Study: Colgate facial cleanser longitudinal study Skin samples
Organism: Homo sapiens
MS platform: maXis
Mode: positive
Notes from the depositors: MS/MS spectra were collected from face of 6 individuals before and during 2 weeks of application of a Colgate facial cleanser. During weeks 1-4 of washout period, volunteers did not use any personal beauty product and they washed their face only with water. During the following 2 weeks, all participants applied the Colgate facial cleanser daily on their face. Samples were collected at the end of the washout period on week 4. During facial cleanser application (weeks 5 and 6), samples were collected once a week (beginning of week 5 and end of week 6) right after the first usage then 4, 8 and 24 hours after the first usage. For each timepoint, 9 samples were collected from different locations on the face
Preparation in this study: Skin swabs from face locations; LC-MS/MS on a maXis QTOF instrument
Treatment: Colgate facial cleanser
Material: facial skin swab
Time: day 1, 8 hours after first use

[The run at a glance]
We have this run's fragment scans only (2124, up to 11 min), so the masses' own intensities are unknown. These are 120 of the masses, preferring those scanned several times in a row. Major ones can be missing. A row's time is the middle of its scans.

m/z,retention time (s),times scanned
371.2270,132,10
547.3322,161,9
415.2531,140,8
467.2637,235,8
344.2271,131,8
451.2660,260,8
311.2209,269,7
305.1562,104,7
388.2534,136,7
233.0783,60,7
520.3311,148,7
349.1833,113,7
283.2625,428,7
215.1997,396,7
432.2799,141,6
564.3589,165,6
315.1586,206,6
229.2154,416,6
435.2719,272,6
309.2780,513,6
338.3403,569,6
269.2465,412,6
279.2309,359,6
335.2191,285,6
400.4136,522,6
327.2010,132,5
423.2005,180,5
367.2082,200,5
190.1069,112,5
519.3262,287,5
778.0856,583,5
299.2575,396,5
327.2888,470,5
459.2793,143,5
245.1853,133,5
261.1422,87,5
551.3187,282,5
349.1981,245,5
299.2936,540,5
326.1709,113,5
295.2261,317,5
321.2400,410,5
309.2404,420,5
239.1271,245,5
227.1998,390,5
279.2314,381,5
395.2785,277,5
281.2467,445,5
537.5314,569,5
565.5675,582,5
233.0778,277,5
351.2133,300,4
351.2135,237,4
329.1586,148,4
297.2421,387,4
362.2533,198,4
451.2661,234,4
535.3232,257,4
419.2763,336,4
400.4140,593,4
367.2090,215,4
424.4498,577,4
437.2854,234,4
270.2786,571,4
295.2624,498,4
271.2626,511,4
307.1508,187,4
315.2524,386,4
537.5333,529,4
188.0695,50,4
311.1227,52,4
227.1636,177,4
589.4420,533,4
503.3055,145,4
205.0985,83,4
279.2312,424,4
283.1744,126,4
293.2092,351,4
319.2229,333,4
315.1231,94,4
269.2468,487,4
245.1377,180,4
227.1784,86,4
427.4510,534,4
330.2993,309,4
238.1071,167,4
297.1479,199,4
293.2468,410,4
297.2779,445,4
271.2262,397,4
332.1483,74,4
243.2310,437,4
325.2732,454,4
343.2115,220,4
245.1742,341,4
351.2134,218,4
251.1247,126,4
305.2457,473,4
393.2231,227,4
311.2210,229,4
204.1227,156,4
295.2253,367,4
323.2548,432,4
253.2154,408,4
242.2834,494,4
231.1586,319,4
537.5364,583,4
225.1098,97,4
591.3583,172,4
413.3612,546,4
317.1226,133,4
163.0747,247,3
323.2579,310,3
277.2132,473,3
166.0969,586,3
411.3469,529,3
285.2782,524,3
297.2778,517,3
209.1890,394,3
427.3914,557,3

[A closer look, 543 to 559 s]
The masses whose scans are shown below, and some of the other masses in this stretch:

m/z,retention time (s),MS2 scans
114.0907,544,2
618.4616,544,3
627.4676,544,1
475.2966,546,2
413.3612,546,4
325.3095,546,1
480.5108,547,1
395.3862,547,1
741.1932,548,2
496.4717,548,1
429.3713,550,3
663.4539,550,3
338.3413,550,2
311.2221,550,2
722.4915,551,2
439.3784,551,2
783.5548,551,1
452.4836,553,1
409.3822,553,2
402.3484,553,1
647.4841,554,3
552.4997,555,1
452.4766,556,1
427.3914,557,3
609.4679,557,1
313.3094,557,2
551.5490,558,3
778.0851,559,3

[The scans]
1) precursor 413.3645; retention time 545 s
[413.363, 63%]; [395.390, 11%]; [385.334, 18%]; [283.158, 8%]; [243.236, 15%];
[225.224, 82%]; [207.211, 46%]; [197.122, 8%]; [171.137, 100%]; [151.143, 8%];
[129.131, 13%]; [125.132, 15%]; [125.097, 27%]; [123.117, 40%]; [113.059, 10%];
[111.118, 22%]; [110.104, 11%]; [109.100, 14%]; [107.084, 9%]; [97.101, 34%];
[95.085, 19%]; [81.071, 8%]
Ion formula probably C25H49O4+. This scan alone may not settle the call. (p = 0.74).
Peaks:
413.363: C25H49O4+ (precursor)
207.211: C15H27+
171.137: C10H19O2+
125.132: C9H17+
125.097: C8H13O+
123.117: C9H15+
113.059: C6H9O2+
109.100: C8H13+
107.084: C8H11+
97.101: C7H13+
95.085: C7H11+
81.071: C6H9+

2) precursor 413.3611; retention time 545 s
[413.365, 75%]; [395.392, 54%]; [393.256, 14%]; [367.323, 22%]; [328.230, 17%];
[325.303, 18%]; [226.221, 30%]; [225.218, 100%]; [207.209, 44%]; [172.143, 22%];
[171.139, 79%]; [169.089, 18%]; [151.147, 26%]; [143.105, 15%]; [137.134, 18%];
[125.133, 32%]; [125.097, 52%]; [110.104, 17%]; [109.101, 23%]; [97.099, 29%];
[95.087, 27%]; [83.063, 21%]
Ion formula probably C25H49O4+. This scan alone may not settle the call. Much of the strong signal is not assigned to this ion.

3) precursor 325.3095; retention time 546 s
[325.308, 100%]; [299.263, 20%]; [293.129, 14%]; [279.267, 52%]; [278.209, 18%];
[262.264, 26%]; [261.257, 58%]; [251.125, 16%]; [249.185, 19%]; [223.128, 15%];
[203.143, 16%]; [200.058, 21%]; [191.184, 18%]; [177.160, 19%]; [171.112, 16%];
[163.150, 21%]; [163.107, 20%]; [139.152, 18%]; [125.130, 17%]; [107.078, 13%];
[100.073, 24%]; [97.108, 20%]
Ion formula probably C21H41O2+.

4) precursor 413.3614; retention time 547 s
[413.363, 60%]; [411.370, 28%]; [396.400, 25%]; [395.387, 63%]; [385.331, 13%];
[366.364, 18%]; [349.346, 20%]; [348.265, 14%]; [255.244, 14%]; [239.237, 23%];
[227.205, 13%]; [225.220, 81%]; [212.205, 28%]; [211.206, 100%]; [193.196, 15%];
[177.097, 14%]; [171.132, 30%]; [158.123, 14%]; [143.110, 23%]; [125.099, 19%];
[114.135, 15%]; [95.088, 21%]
Ion formula probably C25H49O4+. Much of the strong signal is not assigned to this ion.

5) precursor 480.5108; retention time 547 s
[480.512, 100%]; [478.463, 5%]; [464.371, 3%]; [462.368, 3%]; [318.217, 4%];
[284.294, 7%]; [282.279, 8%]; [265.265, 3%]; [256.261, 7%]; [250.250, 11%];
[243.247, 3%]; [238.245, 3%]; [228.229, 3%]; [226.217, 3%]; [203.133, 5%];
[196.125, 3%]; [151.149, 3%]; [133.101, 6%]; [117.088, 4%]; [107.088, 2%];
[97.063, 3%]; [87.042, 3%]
Ion formula probably C32H66NO+. This scan alone may not settle the call.

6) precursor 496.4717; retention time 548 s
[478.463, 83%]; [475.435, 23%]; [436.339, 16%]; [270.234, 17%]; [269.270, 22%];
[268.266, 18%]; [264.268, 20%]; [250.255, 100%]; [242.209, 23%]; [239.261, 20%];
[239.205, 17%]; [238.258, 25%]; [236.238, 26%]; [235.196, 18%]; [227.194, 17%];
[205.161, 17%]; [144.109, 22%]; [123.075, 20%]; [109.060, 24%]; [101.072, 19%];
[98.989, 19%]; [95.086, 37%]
Composition C31H62NO3+; not identified further.

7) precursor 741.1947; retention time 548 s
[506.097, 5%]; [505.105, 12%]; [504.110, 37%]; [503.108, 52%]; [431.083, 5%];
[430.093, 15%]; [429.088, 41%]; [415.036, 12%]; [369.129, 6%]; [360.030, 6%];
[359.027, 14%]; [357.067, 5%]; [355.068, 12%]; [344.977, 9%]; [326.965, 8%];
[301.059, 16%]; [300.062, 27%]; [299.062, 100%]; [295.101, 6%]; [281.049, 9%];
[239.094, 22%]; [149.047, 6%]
Reads as siloxane background ion. (p = 0.95)

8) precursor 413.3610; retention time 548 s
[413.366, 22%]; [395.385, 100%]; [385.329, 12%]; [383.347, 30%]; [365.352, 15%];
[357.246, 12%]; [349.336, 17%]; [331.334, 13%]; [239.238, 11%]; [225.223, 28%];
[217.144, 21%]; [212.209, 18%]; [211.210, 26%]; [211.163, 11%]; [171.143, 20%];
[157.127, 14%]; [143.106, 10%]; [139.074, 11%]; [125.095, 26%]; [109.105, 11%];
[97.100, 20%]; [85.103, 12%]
Ion formula probably C25H49O4+. This scan alone may not settle the call.

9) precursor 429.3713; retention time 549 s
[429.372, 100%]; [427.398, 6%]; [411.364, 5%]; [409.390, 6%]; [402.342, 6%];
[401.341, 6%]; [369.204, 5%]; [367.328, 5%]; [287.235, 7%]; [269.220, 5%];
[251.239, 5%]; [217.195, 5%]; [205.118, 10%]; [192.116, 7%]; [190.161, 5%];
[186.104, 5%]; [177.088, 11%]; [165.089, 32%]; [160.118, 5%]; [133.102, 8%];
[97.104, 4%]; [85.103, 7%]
Composition C29H49O2+; not identified further.

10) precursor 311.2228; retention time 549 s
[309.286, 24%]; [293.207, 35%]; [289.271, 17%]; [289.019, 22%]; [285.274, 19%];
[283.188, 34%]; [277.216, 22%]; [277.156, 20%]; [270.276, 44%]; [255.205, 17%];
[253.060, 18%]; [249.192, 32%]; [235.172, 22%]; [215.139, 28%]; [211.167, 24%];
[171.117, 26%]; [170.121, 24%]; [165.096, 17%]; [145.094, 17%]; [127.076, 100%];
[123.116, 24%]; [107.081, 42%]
Ion formula probably C18H31O4+. This scan alone may not settle the call. Much of the strong signal is not assigned to this ion.

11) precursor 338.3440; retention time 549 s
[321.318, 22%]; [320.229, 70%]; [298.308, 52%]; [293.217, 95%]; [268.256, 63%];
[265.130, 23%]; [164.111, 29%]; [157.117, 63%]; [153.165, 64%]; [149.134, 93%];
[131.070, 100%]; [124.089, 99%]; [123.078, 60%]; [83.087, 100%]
Precursor loses NH3 to 321.318. By mass alone: 153.165 C11H21+.

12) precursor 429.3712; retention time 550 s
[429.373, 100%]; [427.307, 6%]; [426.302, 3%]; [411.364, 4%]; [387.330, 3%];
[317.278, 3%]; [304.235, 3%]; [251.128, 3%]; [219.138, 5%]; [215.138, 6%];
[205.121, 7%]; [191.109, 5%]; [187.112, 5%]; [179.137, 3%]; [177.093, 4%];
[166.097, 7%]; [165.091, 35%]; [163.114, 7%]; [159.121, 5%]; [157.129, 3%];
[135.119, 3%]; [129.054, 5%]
Ion formula probably C29H49O2+. (p = 0.86).
Peaks:
429.373: C29H49O2+ (precursor)
411.364: C29H47O+
219.138: C14H19O2+
205.121: C13H17O2+
187.112: C13H15O+
165.091: C10H13O2+

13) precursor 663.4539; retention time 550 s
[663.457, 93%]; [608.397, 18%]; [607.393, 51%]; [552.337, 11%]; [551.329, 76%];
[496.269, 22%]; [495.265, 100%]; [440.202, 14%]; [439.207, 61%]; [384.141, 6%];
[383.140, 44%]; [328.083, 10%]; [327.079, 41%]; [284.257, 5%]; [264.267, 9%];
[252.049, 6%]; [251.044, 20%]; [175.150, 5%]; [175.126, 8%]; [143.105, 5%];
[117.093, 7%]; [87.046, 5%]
[M+H]+ of C42H63O4P, probably Tris(2,4-di-tert-butylphenyl)phosphate, CC(C)(C)c1ccc(OP(=O)(Oc2ccc(C(C)(C)C)cc2C(C)(C)C)Oc2ccc(C(C)(C)C)cc2C(C)(C)C)c(C(C)(C)C)c1. (p = 0.80). Likely class: Organic phosphoric acids and derivatives.
Peaks:
663.457: C42H64O4P+ (precursor)
607.393: C38H56O4P+
551.329: C34H48O4P+
495.265: C30H40O4P+
383.140: C22H24O4P+
251.044: C12H12O4P+
Possible structures for C42H63O4P [M+H]+ (probability):
Tris(2,4-di-tert-butylphenyl)phosphate, CC(C)(C)c1ccc(OP(=O)(Oc2ccc(C(C)(C)C)cc2C(C)(C)C)Oc2ccc(C(C)(C)C)cc2C(C)(C)C)c(C(C)(C)C)c1 0.80
none of these 0.20

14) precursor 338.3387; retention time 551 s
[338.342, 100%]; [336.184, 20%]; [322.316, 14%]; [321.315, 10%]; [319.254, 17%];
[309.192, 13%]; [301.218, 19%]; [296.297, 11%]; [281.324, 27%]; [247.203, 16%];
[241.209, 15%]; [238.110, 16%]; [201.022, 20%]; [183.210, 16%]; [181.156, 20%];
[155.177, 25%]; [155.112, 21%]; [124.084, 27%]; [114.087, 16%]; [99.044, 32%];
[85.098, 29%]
Ion formula probably C22H44NO+. This scan alone may not settle the call. Much of the strong signal is not assigned to this ion.

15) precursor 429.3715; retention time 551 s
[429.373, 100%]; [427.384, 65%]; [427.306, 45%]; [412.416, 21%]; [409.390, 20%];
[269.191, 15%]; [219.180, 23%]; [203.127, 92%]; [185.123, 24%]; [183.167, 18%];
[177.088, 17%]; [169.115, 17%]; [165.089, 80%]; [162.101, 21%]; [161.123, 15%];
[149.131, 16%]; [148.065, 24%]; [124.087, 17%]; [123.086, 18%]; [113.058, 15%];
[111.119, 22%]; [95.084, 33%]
Ion formula probably C29H49O2+. Much of the strong signal is not assigned to this ion.

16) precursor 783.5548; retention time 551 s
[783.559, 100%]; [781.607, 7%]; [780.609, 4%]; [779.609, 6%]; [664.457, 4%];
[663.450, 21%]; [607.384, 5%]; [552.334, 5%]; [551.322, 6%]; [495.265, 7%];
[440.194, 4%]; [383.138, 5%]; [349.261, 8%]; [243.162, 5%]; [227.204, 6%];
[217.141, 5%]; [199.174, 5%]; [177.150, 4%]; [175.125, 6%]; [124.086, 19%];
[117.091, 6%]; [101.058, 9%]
Unknown.

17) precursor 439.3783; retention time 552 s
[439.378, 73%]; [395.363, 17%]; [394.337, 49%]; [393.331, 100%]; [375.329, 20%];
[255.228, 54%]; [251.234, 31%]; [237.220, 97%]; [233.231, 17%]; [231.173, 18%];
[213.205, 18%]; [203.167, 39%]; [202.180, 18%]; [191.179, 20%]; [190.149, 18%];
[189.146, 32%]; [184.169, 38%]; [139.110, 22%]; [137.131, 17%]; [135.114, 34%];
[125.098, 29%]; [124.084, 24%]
Unknown.

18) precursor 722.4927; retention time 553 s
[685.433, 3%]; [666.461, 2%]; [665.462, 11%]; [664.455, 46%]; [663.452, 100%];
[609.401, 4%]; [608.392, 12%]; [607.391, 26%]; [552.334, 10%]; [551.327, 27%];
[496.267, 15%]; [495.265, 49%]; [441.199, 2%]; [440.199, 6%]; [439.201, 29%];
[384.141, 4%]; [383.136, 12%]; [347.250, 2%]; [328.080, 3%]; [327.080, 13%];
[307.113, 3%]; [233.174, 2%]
Ion formula probably C44H69NO5P+. (p = 0.58).
Peaks:
665.462: C42H66O4P+
663.452: C42H64O4P+
609.401: C38H58O4P+
551.327: C34H48O4P+
495.265: C30H40O4P+
440.199: C25H31NO4P+
439.201: C26H32O4P+

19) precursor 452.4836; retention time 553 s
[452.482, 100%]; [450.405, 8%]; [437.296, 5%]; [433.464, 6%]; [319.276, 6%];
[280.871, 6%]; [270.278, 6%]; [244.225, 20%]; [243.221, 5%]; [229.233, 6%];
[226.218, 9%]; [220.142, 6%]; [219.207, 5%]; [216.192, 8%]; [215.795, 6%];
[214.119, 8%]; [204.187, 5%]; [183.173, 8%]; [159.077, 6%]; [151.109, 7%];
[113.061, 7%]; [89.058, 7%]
Ion formula probably C30H62NO+. This scan alone may not settle the call.

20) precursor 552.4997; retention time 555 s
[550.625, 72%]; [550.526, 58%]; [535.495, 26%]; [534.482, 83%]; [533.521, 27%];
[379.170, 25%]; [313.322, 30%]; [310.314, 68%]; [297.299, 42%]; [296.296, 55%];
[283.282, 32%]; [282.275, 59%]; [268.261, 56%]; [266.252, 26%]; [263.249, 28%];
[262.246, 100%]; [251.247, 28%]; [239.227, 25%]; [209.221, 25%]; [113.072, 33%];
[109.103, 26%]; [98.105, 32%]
Ion formula probably C34H66NO4+. Much of the strong signal is not assigned to this ion.

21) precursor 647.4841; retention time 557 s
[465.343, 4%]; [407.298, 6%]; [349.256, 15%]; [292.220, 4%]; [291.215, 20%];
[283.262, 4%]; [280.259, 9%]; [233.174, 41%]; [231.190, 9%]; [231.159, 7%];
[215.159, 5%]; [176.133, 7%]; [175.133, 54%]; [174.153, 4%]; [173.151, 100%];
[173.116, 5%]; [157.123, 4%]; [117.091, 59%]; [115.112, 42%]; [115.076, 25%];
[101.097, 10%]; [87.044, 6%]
By mass alone: 115.112 C7H15O+, 115.076 C6H11O2+, 87.044 C4H7O2+.

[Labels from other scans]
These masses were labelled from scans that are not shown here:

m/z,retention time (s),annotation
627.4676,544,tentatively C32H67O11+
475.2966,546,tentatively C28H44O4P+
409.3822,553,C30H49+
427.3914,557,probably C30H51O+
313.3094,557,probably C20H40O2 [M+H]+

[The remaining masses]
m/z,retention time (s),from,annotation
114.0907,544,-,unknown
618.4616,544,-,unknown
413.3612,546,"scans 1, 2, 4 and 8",tentatively C25H49O4+
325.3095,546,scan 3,tentatively C21H41O2+
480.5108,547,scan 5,tentatively C32H66NO+
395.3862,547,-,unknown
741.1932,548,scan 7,probably a siloxane background ion
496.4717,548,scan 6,probably C31H62NO3+
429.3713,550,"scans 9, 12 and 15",probably C29H49O2+
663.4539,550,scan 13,"likely Tris(2,4-di-tert-butylphenyl)phosphate, C42H63O4P [M+H]+, usually a lab contaminant"
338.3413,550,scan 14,tentatively C22H44NO+ (the spectrum may be mixed)
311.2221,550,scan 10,tentatively C18H31O4+ (the spectrum may be mixed)
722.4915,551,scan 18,tentatively C44H69NO5P+
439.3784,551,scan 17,unknown
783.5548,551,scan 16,unknown
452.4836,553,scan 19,tentatively C30H62NO+
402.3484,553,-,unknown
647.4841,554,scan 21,unknown
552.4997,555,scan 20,tentatively C34H66NO4+ (the spectrum may be mixed)
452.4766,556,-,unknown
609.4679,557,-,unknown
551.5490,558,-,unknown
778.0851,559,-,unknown